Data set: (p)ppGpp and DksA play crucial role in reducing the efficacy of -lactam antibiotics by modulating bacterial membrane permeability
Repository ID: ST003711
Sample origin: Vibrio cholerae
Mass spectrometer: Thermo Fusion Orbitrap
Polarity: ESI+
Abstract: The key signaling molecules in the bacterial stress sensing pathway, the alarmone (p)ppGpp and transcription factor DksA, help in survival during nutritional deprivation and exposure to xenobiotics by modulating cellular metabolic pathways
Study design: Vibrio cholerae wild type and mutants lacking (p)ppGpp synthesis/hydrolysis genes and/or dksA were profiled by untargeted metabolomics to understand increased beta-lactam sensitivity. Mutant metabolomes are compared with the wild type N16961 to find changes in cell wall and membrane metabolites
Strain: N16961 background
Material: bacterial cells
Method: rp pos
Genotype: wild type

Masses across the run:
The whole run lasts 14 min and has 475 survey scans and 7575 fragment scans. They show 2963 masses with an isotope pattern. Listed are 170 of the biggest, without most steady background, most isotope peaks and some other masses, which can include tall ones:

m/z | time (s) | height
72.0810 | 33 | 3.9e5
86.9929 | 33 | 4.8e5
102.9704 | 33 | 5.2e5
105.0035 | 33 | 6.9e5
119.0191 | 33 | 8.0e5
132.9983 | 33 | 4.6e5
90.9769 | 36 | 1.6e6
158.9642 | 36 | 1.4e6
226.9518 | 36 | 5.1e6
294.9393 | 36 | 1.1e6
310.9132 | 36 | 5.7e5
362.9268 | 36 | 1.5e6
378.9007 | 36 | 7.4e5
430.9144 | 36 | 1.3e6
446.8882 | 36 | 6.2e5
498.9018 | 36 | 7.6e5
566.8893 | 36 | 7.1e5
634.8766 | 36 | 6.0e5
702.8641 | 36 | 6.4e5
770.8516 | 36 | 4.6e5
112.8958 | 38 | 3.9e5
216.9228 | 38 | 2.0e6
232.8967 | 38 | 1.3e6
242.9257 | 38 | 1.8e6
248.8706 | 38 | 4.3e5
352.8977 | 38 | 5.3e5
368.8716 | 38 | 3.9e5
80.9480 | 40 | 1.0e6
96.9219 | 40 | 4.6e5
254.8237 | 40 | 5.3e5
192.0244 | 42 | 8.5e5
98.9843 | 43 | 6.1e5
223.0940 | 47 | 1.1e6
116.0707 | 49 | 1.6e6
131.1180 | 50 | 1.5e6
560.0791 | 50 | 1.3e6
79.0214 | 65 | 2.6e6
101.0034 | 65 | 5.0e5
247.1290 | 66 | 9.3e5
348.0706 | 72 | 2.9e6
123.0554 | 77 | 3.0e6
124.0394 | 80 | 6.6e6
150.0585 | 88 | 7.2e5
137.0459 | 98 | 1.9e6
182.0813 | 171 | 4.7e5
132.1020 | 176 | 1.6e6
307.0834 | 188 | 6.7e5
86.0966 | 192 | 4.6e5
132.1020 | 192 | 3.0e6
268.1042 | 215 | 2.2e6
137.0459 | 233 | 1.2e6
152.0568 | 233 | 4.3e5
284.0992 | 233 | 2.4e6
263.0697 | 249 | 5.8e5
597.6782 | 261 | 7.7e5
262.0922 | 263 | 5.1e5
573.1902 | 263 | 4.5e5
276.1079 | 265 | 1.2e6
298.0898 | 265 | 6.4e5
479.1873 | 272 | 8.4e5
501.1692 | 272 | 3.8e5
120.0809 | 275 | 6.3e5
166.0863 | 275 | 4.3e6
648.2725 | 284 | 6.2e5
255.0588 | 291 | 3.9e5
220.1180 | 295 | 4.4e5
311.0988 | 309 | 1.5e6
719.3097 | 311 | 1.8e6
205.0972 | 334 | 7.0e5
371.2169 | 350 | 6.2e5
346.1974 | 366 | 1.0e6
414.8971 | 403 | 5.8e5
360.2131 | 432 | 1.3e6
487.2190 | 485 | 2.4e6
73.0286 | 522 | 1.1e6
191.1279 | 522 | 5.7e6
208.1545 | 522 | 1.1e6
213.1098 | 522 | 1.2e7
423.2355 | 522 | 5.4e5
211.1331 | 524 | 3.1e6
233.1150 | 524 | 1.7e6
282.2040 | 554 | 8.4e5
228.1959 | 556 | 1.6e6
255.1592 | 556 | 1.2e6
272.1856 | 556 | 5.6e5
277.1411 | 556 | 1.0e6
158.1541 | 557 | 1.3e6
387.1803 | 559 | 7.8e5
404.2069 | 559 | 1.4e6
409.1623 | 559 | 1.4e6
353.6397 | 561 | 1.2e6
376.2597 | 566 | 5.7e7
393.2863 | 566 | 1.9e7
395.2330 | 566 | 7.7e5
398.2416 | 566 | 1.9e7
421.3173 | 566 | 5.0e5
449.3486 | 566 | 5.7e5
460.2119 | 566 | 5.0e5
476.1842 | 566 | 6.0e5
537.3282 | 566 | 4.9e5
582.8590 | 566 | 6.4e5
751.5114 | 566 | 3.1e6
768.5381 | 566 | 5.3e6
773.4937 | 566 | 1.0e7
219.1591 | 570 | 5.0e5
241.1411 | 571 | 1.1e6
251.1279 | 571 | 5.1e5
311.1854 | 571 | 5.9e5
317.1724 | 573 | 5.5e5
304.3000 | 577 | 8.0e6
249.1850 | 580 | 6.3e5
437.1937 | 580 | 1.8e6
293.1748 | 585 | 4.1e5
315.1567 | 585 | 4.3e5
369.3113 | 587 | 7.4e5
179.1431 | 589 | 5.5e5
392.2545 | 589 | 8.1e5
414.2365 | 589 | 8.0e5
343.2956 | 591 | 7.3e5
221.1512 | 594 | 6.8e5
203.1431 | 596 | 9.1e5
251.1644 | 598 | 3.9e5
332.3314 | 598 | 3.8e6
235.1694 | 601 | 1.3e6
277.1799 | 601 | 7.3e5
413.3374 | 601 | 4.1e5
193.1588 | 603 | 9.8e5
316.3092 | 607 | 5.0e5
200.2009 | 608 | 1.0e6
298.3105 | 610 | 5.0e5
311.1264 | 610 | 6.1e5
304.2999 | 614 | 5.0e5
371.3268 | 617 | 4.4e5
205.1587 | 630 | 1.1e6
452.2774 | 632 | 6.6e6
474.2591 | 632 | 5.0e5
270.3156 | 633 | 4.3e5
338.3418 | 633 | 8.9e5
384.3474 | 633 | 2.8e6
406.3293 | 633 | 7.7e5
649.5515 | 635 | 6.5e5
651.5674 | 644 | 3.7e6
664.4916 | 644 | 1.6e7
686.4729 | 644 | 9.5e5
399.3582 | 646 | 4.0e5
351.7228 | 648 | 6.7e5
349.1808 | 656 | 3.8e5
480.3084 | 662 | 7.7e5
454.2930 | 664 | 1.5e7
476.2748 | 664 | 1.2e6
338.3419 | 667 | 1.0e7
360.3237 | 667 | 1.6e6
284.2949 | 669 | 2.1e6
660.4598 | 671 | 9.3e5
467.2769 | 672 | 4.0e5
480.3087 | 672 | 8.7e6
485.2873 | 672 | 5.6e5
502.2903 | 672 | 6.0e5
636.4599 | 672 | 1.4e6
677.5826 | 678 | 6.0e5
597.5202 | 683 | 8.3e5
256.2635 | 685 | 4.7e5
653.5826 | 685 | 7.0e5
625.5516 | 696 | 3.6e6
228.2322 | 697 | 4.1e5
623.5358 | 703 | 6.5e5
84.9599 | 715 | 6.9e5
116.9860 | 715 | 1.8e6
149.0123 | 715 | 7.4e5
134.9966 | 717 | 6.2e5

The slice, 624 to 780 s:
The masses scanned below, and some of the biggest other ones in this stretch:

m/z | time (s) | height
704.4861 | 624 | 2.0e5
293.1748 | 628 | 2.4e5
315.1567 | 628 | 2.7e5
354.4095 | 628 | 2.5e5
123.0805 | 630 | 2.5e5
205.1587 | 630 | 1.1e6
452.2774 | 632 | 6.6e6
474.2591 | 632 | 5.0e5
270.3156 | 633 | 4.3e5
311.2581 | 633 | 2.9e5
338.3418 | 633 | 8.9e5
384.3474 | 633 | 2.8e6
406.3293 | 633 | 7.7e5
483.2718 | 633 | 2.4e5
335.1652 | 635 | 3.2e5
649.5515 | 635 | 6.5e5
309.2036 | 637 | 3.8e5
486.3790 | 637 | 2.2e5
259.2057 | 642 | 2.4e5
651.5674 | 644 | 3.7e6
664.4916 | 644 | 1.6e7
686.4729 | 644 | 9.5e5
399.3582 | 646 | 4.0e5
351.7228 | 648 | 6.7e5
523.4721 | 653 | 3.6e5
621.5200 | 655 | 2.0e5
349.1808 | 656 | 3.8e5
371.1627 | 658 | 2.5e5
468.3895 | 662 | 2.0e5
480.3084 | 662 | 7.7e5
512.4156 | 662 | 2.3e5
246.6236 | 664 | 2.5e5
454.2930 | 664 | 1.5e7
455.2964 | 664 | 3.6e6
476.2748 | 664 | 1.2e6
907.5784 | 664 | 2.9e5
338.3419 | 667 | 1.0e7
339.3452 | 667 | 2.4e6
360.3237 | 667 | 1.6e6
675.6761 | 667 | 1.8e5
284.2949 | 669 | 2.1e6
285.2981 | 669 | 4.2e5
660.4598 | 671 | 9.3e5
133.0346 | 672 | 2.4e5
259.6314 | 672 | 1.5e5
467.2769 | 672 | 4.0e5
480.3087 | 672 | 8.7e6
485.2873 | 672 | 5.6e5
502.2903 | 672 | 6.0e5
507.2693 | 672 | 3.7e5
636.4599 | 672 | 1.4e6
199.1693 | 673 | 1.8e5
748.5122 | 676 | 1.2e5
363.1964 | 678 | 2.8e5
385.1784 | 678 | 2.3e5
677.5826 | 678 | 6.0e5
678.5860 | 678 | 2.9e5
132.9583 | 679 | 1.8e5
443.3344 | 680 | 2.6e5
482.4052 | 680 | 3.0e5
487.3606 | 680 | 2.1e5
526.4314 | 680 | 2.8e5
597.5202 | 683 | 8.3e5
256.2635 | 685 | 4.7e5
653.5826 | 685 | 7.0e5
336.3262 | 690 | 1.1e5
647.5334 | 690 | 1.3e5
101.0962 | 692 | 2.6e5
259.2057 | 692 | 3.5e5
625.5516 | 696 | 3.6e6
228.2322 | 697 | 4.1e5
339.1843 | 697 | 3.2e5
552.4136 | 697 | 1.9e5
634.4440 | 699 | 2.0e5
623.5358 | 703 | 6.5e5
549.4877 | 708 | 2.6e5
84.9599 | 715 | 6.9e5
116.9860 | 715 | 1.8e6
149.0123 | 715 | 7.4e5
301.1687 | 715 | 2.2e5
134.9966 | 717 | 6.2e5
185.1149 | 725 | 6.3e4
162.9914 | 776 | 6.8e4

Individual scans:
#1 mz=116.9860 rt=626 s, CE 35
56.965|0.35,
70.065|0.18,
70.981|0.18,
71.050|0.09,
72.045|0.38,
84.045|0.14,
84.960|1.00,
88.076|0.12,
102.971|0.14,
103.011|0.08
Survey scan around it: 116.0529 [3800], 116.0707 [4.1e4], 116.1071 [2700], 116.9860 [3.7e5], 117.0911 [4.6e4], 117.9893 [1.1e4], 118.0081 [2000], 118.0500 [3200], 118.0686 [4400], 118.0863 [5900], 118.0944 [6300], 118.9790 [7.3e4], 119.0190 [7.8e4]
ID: Reads as inorganic or metal-containing ion. This scan alone may not settle the call.

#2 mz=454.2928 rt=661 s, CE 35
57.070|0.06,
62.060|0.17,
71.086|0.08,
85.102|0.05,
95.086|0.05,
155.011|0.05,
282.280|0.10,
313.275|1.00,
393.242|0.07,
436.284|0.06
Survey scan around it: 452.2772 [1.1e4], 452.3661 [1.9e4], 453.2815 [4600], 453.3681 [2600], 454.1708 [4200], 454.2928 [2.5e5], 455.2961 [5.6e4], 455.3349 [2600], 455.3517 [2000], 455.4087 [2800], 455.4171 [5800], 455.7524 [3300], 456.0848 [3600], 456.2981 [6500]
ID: LPE 16:0, C21H44NO7P, [M+H]+; lysophosphatidylethanolamine by its class-specific fragments. Branching and the place of the chain on the backbone are not determined.
Fragment ions: 436.284: C21H43NO6P+ (H2O lost); 393.242: C19H38O6P+ (C2H7NO lost); 313.275: C19H37O3+; 282.280: C18H36NO+; 155.011: C3H8O5P+; 95.086: C7H11+; 85.102: C6H13+; 71.086: C5H11+; 62.060: C2H8NO+; 57.070: C4H9+

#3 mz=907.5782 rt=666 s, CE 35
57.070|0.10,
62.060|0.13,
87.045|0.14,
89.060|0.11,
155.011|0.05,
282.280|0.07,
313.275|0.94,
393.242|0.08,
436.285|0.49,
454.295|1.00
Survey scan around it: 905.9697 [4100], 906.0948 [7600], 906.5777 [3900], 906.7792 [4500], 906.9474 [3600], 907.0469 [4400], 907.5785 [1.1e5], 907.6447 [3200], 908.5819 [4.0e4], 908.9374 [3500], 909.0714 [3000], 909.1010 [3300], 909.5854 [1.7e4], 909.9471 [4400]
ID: Comes out with scan 2, and together they fit one molecule, C21H44NO7P, as [M+H]+ there and [2M+H]+ here. The ion is then C42H89N2O14P2+.
Fragment ions: 454.295: C21H45NO7P+; 436.285: C21H43NO6P+; 313.275: C19H37O3+; 282.280: C18H36NO+; 155.011: C3H8O5P+; 89.060: C4H9O2+; 87.045: C4H7O2+; 62.060: C2H8NO+; 57.070: C4H9+

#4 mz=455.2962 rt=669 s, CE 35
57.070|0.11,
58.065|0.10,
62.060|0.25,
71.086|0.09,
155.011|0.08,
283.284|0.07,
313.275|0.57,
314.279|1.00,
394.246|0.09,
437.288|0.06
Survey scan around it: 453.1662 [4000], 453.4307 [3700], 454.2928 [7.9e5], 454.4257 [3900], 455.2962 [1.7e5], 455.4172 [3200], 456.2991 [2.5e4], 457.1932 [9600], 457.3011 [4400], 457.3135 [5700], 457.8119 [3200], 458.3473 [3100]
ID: Composition C21H45NO7P+; not identified further. Class: Glycerophospholipids. What was isolated is the M+1 isotope of that ion.

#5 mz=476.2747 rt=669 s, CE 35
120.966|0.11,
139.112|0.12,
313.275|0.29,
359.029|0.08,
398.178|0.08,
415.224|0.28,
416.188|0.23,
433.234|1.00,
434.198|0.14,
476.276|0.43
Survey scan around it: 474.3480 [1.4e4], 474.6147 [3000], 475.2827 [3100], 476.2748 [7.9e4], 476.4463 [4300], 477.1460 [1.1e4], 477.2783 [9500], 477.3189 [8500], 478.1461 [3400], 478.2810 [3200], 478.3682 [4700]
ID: Appears at about the same time as scan 2, and together they fit one molecule, C21H44NO7P, as [M+H]+ there and [M+Na]+ here. Probably LPE 16:0, C21H44NO7P, as [M+Na]+.
Fragment ions: 476.276: C21H44NNaO7P+ (precursor); 433.234: C19H39NaO7P+ (C2H5N lost); 415.224: C19H37NaO6P+ (C2H7NO lost); 313.275: C19H37O3+; 139.112: C9H15O+

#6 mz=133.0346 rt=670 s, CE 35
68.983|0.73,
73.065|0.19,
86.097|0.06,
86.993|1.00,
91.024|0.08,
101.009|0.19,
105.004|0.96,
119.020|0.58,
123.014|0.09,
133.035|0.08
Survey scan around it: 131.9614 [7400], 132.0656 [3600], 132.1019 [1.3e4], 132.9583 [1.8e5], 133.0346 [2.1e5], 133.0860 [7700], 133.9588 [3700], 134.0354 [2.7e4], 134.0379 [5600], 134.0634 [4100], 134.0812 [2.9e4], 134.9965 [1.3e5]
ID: Likely magnesium adduct ion: MgC3H9O4+.

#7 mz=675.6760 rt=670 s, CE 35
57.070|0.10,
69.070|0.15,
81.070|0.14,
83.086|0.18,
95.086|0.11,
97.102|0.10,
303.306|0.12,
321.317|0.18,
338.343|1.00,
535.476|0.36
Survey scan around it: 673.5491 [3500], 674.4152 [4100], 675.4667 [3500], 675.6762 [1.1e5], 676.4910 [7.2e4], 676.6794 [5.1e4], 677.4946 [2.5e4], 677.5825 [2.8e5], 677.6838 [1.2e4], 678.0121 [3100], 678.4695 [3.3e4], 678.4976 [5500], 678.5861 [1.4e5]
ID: Composition C44H87N2O2+; not identified further. Class: Fatty Acyls.
Fragment ions: 338.343: C22H44NO+; 321.317: C22H41O+; 303.306: C22H39+; 97.102: C7H13+; 95.086: C7H11+; 83.086: C6H11+; 81.070: C6H9+; 69.070: C5H9+; 57.070: C4H9+

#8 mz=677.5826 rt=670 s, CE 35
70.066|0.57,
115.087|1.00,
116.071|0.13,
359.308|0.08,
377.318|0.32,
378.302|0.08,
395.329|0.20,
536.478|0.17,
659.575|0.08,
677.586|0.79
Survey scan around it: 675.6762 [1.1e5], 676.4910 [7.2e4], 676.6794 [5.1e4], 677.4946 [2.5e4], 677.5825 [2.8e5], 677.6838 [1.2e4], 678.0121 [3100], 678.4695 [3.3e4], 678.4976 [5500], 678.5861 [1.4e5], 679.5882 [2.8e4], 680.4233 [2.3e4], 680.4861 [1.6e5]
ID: [M+H]+ of C41H76N2O5; a weak lead is CCCC=CCC=CCCCCCCCC(=O)OC(CCCCCCCCCCC)CCCCCCCC(=O)NC(CCCN)C(=O)O or something close to it.
Fragment ions: 677.586: C41H77N2O5+ (precursor); 659.575: C41H75N2O4+ (H2O lost); 395.329: C23H43N2O3+; 378.302: C23H40NO3+; 377.318: C23H41N2O2+; 359.308: C23H39N2O+; 116.071: C5H10NO2+; 115.087: C5H11N2O+; 70.066: C4H8N+

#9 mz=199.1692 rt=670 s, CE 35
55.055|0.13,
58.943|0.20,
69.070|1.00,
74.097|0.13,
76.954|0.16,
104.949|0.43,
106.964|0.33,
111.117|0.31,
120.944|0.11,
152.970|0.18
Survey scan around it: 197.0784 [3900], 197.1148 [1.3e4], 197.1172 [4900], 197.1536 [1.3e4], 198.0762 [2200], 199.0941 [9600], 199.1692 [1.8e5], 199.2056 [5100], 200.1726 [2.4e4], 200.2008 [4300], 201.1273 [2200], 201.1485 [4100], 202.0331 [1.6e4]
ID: Composition C12H23O2+; not identified further. Some main peaks are unassigned, so the spectrum may be mixed.

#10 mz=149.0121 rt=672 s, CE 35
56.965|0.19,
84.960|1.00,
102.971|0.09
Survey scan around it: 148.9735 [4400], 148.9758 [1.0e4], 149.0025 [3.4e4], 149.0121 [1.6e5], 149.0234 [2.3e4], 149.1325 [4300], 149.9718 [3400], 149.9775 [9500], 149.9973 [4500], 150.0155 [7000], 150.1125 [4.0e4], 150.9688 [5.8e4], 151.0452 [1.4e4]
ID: Likely calcium adduct ion: CaC3H9O4+.

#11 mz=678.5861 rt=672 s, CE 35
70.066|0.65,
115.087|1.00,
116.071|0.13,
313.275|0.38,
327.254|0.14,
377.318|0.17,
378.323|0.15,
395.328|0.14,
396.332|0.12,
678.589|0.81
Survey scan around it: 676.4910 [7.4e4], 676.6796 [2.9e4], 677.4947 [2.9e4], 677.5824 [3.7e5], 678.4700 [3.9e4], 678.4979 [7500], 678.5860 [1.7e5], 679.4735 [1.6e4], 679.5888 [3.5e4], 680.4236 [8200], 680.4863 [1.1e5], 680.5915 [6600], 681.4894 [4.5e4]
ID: [M+H]+ of C41H76N2O5; a weak lead is CCCC=CCC=CCCCCCCCC(=O)OC(CCCCCCCCCCC)CCCCCCCC(=O)NC(CCCN)C(=O)O or something close to it. What was isolated is the M+1 isotope of that ion.

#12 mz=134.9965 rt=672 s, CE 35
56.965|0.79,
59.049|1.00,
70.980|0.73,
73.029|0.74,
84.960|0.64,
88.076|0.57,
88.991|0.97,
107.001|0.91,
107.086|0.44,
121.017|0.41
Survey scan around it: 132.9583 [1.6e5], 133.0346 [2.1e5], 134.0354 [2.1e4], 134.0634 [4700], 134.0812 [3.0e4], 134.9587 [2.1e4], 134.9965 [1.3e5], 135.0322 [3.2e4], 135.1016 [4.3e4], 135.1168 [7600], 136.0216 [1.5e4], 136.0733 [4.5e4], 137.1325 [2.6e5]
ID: Reads as metal adduct ion.

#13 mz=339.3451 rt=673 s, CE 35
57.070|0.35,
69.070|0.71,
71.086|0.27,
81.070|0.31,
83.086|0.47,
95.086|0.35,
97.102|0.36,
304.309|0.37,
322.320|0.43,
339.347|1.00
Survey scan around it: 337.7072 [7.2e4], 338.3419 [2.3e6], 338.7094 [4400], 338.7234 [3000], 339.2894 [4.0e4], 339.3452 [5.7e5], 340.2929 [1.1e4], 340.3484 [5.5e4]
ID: A weak lead: FA 22:1 amide, C22H43NO, [M+H]+. What was isolated is the M+1 isotope of that ion.

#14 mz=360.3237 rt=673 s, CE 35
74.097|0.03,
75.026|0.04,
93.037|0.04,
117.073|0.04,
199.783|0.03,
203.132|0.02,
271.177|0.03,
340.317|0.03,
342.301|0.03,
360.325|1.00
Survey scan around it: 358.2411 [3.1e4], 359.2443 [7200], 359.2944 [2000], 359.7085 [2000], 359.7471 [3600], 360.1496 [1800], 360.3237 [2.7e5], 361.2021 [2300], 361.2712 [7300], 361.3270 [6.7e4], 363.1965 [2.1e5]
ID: Composition C22H43NNaO+; not identified further. This ion alone may not settle the call.

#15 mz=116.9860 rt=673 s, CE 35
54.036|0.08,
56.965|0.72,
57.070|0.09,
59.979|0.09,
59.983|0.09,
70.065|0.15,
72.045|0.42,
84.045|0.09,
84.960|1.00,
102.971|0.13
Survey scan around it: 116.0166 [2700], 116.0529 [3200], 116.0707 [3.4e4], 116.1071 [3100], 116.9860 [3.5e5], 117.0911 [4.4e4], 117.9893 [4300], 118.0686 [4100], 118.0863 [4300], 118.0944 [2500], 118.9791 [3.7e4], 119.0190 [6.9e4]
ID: Reads as inorganic or metal-containing ion. This scan alone may not settle the call.

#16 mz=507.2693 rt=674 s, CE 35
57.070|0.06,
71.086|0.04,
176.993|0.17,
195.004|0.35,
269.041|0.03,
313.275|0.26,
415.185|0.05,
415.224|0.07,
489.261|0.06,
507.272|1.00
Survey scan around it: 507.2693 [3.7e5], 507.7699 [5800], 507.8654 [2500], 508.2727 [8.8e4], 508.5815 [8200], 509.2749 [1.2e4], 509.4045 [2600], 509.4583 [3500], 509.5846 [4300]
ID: [M+Na]+ of LPG 16:0, C22H45O9P.
Fragment ions: 507.272: C22H45NaO9P+ (precursor); 489.261: C22H43NaO8P+ (H2O lost); 415.224: C19H37NaO6P+ (C3H8O3 lost); 313.275: C19H37O3+; 195.004: C3H9NaO6P+; 176.993: C3H7NaO5P+; 71.086: C5H11+; 57.070: C4H9+

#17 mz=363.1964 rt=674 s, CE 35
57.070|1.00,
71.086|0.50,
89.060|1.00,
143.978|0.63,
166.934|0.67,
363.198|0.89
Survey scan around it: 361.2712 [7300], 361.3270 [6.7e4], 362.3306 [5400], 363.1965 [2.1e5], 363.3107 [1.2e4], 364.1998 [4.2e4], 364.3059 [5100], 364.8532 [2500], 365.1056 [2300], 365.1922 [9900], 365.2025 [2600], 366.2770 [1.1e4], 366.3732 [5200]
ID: [M+Na]+ of C19H32O3S; a weak lead is 4-tridecylbenzenesulfonic acid, CCCCCCCCCCCCCc1ccc(S(=O)(=O)O)cc1 or something close to it.
Fragment ions: 363.198: C19H32NaO3S+ (precursor); 71.086: C5H11+; 57.070: C4H9+

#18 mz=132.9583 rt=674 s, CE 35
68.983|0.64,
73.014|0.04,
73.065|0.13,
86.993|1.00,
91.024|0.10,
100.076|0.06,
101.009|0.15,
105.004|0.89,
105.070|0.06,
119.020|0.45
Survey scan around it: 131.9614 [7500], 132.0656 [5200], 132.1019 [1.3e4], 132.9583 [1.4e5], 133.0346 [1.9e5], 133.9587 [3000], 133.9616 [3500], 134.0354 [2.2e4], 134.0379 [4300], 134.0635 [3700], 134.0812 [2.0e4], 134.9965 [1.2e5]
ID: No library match. No formula scored well. The spectrum may be mixed.

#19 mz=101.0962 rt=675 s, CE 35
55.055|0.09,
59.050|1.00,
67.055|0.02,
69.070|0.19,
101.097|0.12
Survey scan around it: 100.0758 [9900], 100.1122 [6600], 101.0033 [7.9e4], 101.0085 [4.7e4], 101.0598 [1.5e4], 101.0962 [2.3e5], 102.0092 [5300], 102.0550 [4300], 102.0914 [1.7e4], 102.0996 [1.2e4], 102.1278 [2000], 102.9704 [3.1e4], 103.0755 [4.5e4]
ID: Tentatively Methyl isobutyl ketone, CC(=O)CC(C)C (C6H12O, [M+H]+). Class: Organooxygen compounds.
Fragment ions: 101.097: C6H13O+ (precursor); 69.070: C5H9+ (CH4O lost); 59.050: C3H7O+ (C3H6 lost); 55.055: C4H7+ (C2H6O lost)
Chance of each structure for C6H12O [M+H]+: Methyl isobutyl ketone, CC(=O)CC(C)C: 0.67; not listed: 0.33

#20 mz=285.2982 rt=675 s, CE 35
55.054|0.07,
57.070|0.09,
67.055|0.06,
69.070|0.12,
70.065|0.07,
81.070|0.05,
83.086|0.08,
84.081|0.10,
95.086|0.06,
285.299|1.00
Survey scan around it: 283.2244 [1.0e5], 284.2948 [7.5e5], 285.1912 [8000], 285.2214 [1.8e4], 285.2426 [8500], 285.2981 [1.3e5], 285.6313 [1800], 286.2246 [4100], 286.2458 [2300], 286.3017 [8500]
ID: Composition C18H38NO+; not identified further. What was isolated is the M+1 isotope of that ion.

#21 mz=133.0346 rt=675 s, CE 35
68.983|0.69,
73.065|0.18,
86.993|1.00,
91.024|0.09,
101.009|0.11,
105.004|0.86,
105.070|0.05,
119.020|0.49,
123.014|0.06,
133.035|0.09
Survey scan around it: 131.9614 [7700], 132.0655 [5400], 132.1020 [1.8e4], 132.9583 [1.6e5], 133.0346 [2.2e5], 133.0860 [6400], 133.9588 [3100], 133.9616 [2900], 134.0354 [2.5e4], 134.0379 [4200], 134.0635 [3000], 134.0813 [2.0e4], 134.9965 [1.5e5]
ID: Likely magnesium adduct ion: MgC3H9O4+.

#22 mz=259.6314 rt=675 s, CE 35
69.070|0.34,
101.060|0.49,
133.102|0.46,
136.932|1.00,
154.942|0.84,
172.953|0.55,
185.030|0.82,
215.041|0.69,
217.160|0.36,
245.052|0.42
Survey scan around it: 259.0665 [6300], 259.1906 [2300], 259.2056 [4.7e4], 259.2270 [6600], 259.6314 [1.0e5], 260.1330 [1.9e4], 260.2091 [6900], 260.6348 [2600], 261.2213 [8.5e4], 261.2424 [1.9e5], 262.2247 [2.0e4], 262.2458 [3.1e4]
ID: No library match. No formula scored well.

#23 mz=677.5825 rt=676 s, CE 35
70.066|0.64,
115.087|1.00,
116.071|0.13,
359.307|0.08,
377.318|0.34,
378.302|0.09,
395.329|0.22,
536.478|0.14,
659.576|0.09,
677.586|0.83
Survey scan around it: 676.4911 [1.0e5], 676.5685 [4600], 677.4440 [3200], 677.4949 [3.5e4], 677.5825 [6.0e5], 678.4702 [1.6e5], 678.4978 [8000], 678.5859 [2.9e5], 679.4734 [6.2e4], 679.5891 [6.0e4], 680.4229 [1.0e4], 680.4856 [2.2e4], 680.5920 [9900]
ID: [M+H]+ of C41H76N2O5; a weak lead is CCCCCCCCC=CCCCCCCCC(=O)OC(C=CCCCCCCCC)CCCCCCC(=O)NC(CCCN)C(=O)O or something close to it.
Fragment ions: 677.586: C41H77N2O5+ (precursor); 659.576: C41H75N2O4+ (H2O lost); 395.329: C23H43N2O3+; 378.302: C23H40NO3+; 377.318: C23H41N2O2+; 359.307: C23H39N2O+; 116.071: C5H10NO2+; 115.087: C5H11N2O+; 70.066: C4H8N+
Chance of each structure for C41H76N2O5 [M+H]+: CCCCCCCCC=CCCCCCCCC(=O)OC(C=CCCCCCCCC)CCCCCCC(=O)NC(CCCN)C(=O)O: 0.33; not listed: 0.67

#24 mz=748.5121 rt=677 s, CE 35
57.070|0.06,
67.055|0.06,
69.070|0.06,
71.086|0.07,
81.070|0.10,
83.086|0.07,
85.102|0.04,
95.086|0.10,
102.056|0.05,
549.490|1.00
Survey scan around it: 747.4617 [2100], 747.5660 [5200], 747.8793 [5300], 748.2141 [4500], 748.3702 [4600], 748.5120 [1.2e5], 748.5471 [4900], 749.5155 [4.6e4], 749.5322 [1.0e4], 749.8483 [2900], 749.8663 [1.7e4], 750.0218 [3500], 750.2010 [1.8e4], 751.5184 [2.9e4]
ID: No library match. Formula candidates: C39H75NO10P+ 0.77. Top candidate: [M+H]+ of C39H74NO10P. If C39H75NO10P+: assigned ions: 549.490 C35H65O4+, 102.056 C4H8NO2+, 95.086 C7H11+, 85.102 C6H13+, 83.086 C6H11+, 81.070 C6H9+, 71.086 C5H11+, 69.070 C5H9+, 67.055 C5H7+, 57.070 C4H9+.

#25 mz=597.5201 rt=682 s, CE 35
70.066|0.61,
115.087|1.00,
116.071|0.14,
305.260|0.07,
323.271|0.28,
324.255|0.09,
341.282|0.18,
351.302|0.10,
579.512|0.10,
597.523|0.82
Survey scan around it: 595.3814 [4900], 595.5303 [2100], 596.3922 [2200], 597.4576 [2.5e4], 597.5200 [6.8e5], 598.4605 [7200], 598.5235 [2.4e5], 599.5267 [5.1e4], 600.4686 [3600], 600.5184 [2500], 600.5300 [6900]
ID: Likely formula C35H68N2O5 ([M+H]+, ion C35H69N2O5+). Class: Carboxylic acids and derivatives.
Fragment ions: 597.523: C35H69N2O5+ (precursor); 579.512: C35H67N2O4+ (H2O lost); 351.302: C21H39N2O2+; 341.282: C19H37N2O3+; 324.255: C19H34NO3+; 323.271: C19H35N2O2+; 305.260: C19H33N2O+; 116.071: C5H10NO2+; 115.087: C5H11N2O+; 70.066: C4H8N+
Chance of each structure for C35H68N2O5 [M+H]+: CCCCCCCCCCCCCCCC(=O)OC(CCCCCCCCCCC)CC(=O)NC(CCCN)C(=O)O (in silico): 0.17; CCCCCCCCCCCCCCCC(=O)OC(CCCCCC)CCCCCCC(=O)NC(CCCN)C(=O)O: 0.13; not listed: 0.70

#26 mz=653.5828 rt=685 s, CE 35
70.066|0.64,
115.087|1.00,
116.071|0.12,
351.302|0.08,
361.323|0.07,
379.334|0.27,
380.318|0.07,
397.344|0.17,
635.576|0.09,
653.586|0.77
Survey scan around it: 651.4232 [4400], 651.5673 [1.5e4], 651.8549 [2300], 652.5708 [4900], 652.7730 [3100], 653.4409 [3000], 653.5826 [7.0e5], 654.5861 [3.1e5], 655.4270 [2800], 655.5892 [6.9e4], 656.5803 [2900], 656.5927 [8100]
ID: Likely formula C39H76N2O5 ([M+H]+, ion C39H77N2O5+). Class: Carboxylic acids and derivatives.
Fragment ions: 653.586: C39H77N2O5+ (precursor); 635.576: C39H75N2O4+ (H2O lost); 397.344: C23H45N2O3+; 380.318: C23H42NO3+; 379.334: C23H43N2O2+; 351.302: C21H39N2O2+; 116.071: C5H10NO2+; 115.087: C5H11N2O+; 70.066: C4H8N+
Chance of each structure for C39H76N2O5 [M+H]+: CCCCCCCCCCCCCCCC(=O)OC(CCCCCCCCCCCCCCC)CC(=O)NC(CCCN)C(=O)O: 0.45; not listed: 0.55

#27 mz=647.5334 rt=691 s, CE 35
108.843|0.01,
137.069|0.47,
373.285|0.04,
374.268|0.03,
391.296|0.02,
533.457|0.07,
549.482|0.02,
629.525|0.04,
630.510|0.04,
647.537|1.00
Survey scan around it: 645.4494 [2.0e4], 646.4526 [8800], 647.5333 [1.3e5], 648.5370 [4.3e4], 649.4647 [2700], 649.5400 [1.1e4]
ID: Likely formula C37H72N2O5 ([M+Na]+, ion C37H72N2NaO5+). Class: Carboxylic acids and derivatives.
Fragment ions: 647.537: C37H72N2NaO5+ (precursor); 630.510: C37H69NNaO5+ (NH3 lost); 629.525: C37H70N2NaO4+ (H2O lost); 391.296: C21H40N2NaO3+; 374.268: C21H37NNaO3+; 373.285: C21H38N2NaO2+; 137.069: C5H10N2NaO+

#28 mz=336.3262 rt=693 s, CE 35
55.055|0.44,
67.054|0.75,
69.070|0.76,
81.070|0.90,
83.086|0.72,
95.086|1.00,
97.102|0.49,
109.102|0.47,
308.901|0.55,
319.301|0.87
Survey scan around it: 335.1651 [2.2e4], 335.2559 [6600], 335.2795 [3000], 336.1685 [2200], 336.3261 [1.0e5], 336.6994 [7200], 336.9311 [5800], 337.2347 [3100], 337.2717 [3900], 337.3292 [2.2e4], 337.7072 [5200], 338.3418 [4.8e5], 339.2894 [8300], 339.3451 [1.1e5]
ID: A weak lead: FA 22:2 amide, C22H41NO, [M+H]+.
Fragment ions: 319.301: C22H39O+ (NH3 lost); 109.102: C8H13+; 97.102: C7H13+; 95.086: C7H11+; 83.086: C6H11+; 81.070: C6H9+; 69.070: C5H9+; 67.054: C5H7+; 55.055: C4H7+

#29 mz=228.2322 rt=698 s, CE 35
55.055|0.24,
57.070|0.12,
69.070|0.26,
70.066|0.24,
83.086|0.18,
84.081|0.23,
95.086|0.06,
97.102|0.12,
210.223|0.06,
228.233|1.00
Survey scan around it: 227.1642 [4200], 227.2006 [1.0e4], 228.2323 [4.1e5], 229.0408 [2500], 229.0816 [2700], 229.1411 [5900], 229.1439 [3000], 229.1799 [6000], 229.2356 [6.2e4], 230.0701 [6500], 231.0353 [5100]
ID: Likely formula C14H29NO ([M+H]+, ion C14H30NO+).
Fragment ions: 228.233: C14H30NO+ (precursor); 210.223: C14H28N+ (H2O lost); 97.102: C7H13+; 95.086: C7H11+; 84.081: C5H10N+; 83.086: C6H11+; 70.066: C4H8N+; 69.070: C5H9+; 57.070: C4H9+; 55.055: C4H7+

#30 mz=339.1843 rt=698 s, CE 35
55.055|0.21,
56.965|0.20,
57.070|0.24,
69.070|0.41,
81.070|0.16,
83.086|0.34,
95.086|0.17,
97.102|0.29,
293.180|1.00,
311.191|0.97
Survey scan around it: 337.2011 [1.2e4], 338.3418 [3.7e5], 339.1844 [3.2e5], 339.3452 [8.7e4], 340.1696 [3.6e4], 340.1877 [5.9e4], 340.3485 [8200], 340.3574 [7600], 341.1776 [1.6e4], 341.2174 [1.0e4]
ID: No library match. Formula candidates: C15H31O6S+ 0.37. Neutral losses: CO to 311.191, CH2O2 to 293.180. Fragments with one fitting formula: 97.102 C7H13+, 95.086 C7H11+, 83.086 C6H11+, 81.070 C6H9+, 69.070 C5H9+, 57.070 C4H9+, 55.055 C4H7+.

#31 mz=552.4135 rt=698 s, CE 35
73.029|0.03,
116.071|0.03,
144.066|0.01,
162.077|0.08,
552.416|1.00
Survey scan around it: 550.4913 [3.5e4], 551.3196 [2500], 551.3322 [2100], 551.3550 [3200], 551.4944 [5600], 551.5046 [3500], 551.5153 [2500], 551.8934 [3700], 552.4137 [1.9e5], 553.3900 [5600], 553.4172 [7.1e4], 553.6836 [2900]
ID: Likely formula C32H55N3O3 ([M+Na]+, ion C32H55N3NaO3+). This ion alone may not settle the call.
Fragment ions: 552.416: C32H55N3NaO3+ (precursor); 144.066: C6H10NO3+; 116.071: C5H10NO2+; 73.029: C3H5O2+

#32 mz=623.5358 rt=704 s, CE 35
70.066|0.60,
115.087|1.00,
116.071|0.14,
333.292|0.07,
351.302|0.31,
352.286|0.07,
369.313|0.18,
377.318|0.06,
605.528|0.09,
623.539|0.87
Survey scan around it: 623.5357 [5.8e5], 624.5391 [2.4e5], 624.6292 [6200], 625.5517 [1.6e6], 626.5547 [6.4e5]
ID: Likely formula C37H70N2O5 ([M+H]+, ion C37H71N2O5+). Class: Carboxylic acids and derivatives.
Fragment ions: 623.539: C37H71N2O5+ (precursor); 605.528: C37H69N2O4+ (H2O lost); 377.318: C23H41N2O2+; 369.313: C21H41N2O3+; 352.286: C21H38NO3+; 351.302: C21H39N2O2+; 333.292: C21H37N2O+; 116.071: C5H10NO2+; 115.087: C5H11N2O+; 70.066: C4H8N+
Chance of each structure for C37H70N2O5 [M+H]+: CCCCCCC=CCCCCCCCC(=O)OC(CCCCCCCCCCCCC)CC(=O)NC(CCCN)C(=O)O (in silico): 0.12; CCCCCCC=CCCCCCCCC(=O)OC(CCCCCCCC)CCCCCCC(=O)NC(CCCN)C(=O)O: 0.10; CCCCCCC=CCCCCCCCC(=O)OC(CCCCCCC)CCCCCCCC(=O)NC(CCCN)C(=O)O (in silico): 0.03; not listed: 0.75

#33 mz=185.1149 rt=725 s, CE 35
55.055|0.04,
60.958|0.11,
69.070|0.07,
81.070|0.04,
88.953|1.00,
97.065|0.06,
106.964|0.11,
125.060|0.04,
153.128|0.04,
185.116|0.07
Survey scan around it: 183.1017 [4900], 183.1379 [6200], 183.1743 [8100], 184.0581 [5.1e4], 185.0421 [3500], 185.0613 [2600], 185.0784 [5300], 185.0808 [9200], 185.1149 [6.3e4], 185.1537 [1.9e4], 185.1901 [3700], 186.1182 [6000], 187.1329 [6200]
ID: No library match. No formula scored well.

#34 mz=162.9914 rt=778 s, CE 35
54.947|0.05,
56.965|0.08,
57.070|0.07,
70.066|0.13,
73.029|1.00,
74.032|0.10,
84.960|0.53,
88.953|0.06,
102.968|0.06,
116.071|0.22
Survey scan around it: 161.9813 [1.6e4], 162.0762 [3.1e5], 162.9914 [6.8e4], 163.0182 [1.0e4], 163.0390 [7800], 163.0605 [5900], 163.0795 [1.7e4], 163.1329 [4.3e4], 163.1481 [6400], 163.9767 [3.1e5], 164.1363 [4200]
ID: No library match. No formula scored well. The spectrum may be mixed.

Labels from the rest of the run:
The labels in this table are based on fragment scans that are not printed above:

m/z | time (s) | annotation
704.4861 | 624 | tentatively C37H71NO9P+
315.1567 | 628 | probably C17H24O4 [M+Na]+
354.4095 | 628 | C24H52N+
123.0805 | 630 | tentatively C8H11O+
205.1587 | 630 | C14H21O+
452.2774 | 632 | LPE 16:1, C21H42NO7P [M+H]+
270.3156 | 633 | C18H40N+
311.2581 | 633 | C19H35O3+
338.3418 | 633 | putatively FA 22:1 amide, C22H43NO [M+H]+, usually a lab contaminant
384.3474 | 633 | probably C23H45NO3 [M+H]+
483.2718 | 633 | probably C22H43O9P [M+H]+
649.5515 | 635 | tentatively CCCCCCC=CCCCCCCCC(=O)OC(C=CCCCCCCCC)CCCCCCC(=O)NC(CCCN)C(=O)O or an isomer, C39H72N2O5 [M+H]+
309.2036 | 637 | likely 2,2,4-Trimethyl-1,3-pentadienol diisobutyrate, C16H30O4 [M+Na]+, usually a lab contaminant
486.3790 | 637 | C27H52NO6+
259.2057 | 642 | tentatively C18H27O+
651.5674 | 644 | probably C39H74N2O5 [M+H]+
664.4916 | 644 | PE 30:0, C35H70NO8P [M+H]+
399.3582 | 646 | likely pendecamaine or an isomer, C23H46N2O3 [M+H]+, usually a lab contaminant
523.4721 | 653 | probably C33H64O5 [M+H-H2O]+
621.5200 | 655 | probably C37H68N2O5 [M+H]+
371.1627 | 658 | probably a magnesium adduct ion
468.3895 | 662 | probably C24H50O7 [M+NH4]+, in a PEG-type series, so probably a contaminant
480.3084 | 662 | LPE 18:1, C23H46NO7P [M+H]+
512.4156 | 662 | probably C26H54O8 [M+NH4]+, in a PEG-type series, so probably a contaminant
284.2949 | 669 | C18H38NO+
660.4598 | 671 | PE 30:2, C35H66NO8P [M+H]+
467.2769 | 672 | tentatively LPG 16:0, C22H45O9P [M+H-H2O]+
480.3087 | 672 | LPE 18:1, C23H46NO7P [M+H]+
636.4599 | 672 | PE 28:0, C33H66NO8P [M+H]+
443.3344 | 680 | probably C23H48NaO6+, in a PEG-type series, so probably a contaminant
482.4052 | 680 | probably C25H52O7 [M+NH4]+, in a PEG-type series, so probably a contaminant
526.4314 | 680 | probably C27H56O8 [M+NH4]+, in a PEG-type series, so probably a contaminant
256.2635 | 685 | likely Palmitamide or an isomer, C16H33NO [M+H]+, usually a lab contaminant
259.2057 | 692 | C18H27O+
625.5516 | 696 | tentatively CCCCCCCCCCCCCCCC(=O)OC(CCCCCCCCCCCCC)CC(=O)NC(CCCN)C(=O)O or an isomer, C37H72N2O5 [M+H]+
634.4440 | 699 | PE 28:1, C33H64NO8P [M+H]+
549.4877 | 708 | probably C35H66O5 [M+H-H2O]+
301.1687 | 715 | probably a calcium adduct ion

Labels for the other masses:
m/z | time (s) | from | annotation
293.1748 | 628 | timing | probably [M+H]+ of the molecule that gives 315.1567 (C17H24O4)
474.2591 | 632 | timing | probably [M+Na]+ of the molecule that gives 452.2774 (LPE 16:1)
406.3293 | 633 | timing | probably [M+Na]+ of the molecule that gives 384.3474 (C23H45NO3)
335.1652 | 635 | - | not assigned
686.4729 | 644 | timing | probably [M+Na]+ of the molecule that gives 664.4916 (PE 30:0)
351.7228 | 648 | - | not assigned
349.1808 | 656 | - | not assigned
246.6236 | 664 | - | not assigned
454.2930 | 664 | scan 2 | LPE 16:0, C21H44NO7P [M+H]+
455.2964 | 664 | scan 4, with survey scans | probably an isotope peak of 454.2930
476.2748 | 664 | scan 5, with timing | probably [M+Na]+ of the molecule that gives 454.2930 (LPE 16:0)
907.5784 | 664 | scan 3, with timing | probably [2M+H]+ of the molecule that gives 454.2930 (LPE 16:0)
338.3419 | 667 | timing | probably [M+H]+ of the molecule that gives 360.3237 (C22H43NO)
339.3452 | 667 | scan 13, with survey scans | probably an isotope peak of 338.3419
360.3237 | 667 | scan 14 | probably C22H43NNaO+, which with 338.3419 and 675.6761 fits [M+Na]+ of C22H43NO
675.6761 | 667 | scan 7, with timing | probably [2M+H]+ of the molecule that gives 360.3237 (C22H43NO)
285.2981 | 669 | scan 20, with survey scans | probably an isotope peak of 284.2949
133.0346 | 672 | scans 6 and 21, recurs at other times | probably a magnesium adduct ion (perhaps background, or a peak's tail)
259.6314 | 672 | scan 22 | not assigned
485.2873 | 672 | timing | probably [M+H]+ of the molecule that gives 507.2693 (LPG 16:0)
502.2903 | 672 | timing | probably [M+Na]+ of the molecule that gives 480.3087 (LPE 18:1)
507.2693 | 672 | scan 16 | LPG 16:0, C22H45O9P [M+Na]+
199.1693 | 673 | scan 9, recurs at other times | probably C12H23O2+ (the spectrum may be mixed) (perhaps background, or a peak's tail)
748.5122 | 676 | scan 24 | not assigned
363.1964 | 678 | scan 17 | tentatively 4-tridecylbenzenesulfonic acid or an isomer, C19H32O3S [M+Na]+, usually a lab contaminant
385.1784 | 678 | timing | probably [M+2Na-H]+ of the molecule that gives 363.1964 (tentatively 4-tridecylbenzenesulfonic acid or an isomer), usually a lab contaminant
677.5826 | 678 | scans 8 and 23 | tentatively CCCC=CCC=CCCCCCCCC(=O)OC(CCCCCCCCCCC)CCCCCCCC(=O)NC(CCCN)C(=O)O or an isomer, C41H76N2O5 [M+H]+
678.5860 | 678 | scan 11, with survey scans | probably an isotope peak of 677.5826
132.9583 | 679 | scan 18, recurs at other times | not assigned (perhaps background, or a peak's tail)
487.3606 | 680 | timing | probably [M+Na]+ of the molecule that gives 482.4052 (C25H52O7), in a PEG-type series, so probably a contaminant
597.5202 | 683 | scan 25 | probably C35H68N2O5 [M+H]+
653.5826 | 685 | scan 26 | probably C39H76N2O5 [M+H]+
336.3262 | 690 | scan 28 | tentatively FA 22:2 amide, C22H41NO [M+H]+, usually a lab contaminant
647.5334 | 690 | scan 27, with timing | probably [M+Na]+ of the molecule that gives 625.5516 (C37H72N2O5)
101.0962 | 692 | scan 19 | tentatively Methyl isobutyl ketone, C6H12O [M+H]+, usually a lab contaminant
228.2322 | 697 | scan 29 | probably C14H29NO [M+H]+
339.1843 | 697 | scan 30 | not assigned
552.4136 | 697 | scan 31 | probably C32H55N3O3 [M+Na]+
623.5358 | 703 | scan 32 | probably C37H70N2O5 [M+H]+
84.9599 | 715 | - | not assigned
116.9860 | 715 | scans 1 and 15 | probably an inorganic or metal-containing ion
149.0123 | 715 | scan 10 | probably a calcium adduct ion
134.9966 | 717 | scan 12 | probably a metal adduct ion
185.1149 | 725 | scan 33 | not assigned
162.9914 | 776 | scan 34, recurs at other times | not assigned (perhaps background, or a peak's tail)

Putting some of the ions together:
- At 628 s, 2 masses probably come from one molecule, C17H24O4: 315.1567 [M+Na]+ and 293.1748 [M+H]+.
- At 632 s, 2 masses probably come from one molecule, LPE 16:1 (C21H42NO7P): 452.2774 [M+H]+ and 474.2591 [M+Na]+.
- At 633 s, 2 masses probably come from one molecule, C23H45NO3: 384.3474 [M+H]+ and 406.3293 [M+Na]+.
- At 644 s, 2 masses probably come from one molecule, PE 30:0 (C35H70NO8P): 664.4916 [M+H]+ and 686.4729 [M+Na]+.
- At 664 s, 3 masses probably come from one molecule, LPE 16:0 (C21H44NO7P): 454.2930 [M+H]+, 476.2748 [M+Na]+ and 907.5784 [2M+H]+.
- At 667 s, 3 masses probably come from one molecule, C22H43NO: 360.3237 [M+Na]+, 338.3419 [M+H]+ and 675.6761 [2M+H]+.
- At 672 s, 2 masses probably come from one molecule, LPG 16:0 (C22H45O9P): 507.2693 [M+Na]+ and 485.2873 [M+H]+.
- At 672 s, 2 masses probably come from one molecule, LPE 18:1 (C23H46NO7P): 480.3087 [M+H]+ and 502.2903 [M+Na]+.
- At 678 s, 2 masses probably come from one molecule, tentatively 4-tridecylbenzenesulfonic acid or an isomer (C19H32O3S), usually a lab contaminant: 363.1964 [M+Na]+ and 385.1784 [M+2Na-H]+.
- At 680 s, 2 masses probably come from one molecule, C25H52O7, in a PEG-type series, so probably a contaminant: 482.4052 [M+NH4]+ and 487.3606 [M+Na]+.
- At 696 s, 2 masses probably come from one molecule, tentatively CCCCCCCCCCCCCCCC(=O)OC(CCCCCCCCCCCCC)CC(=O)NC(CCCN)C(=O)O or an isomer (C37H72N2O5): 625.5516 [M+H]+ and 647.5334 [M+Na]+.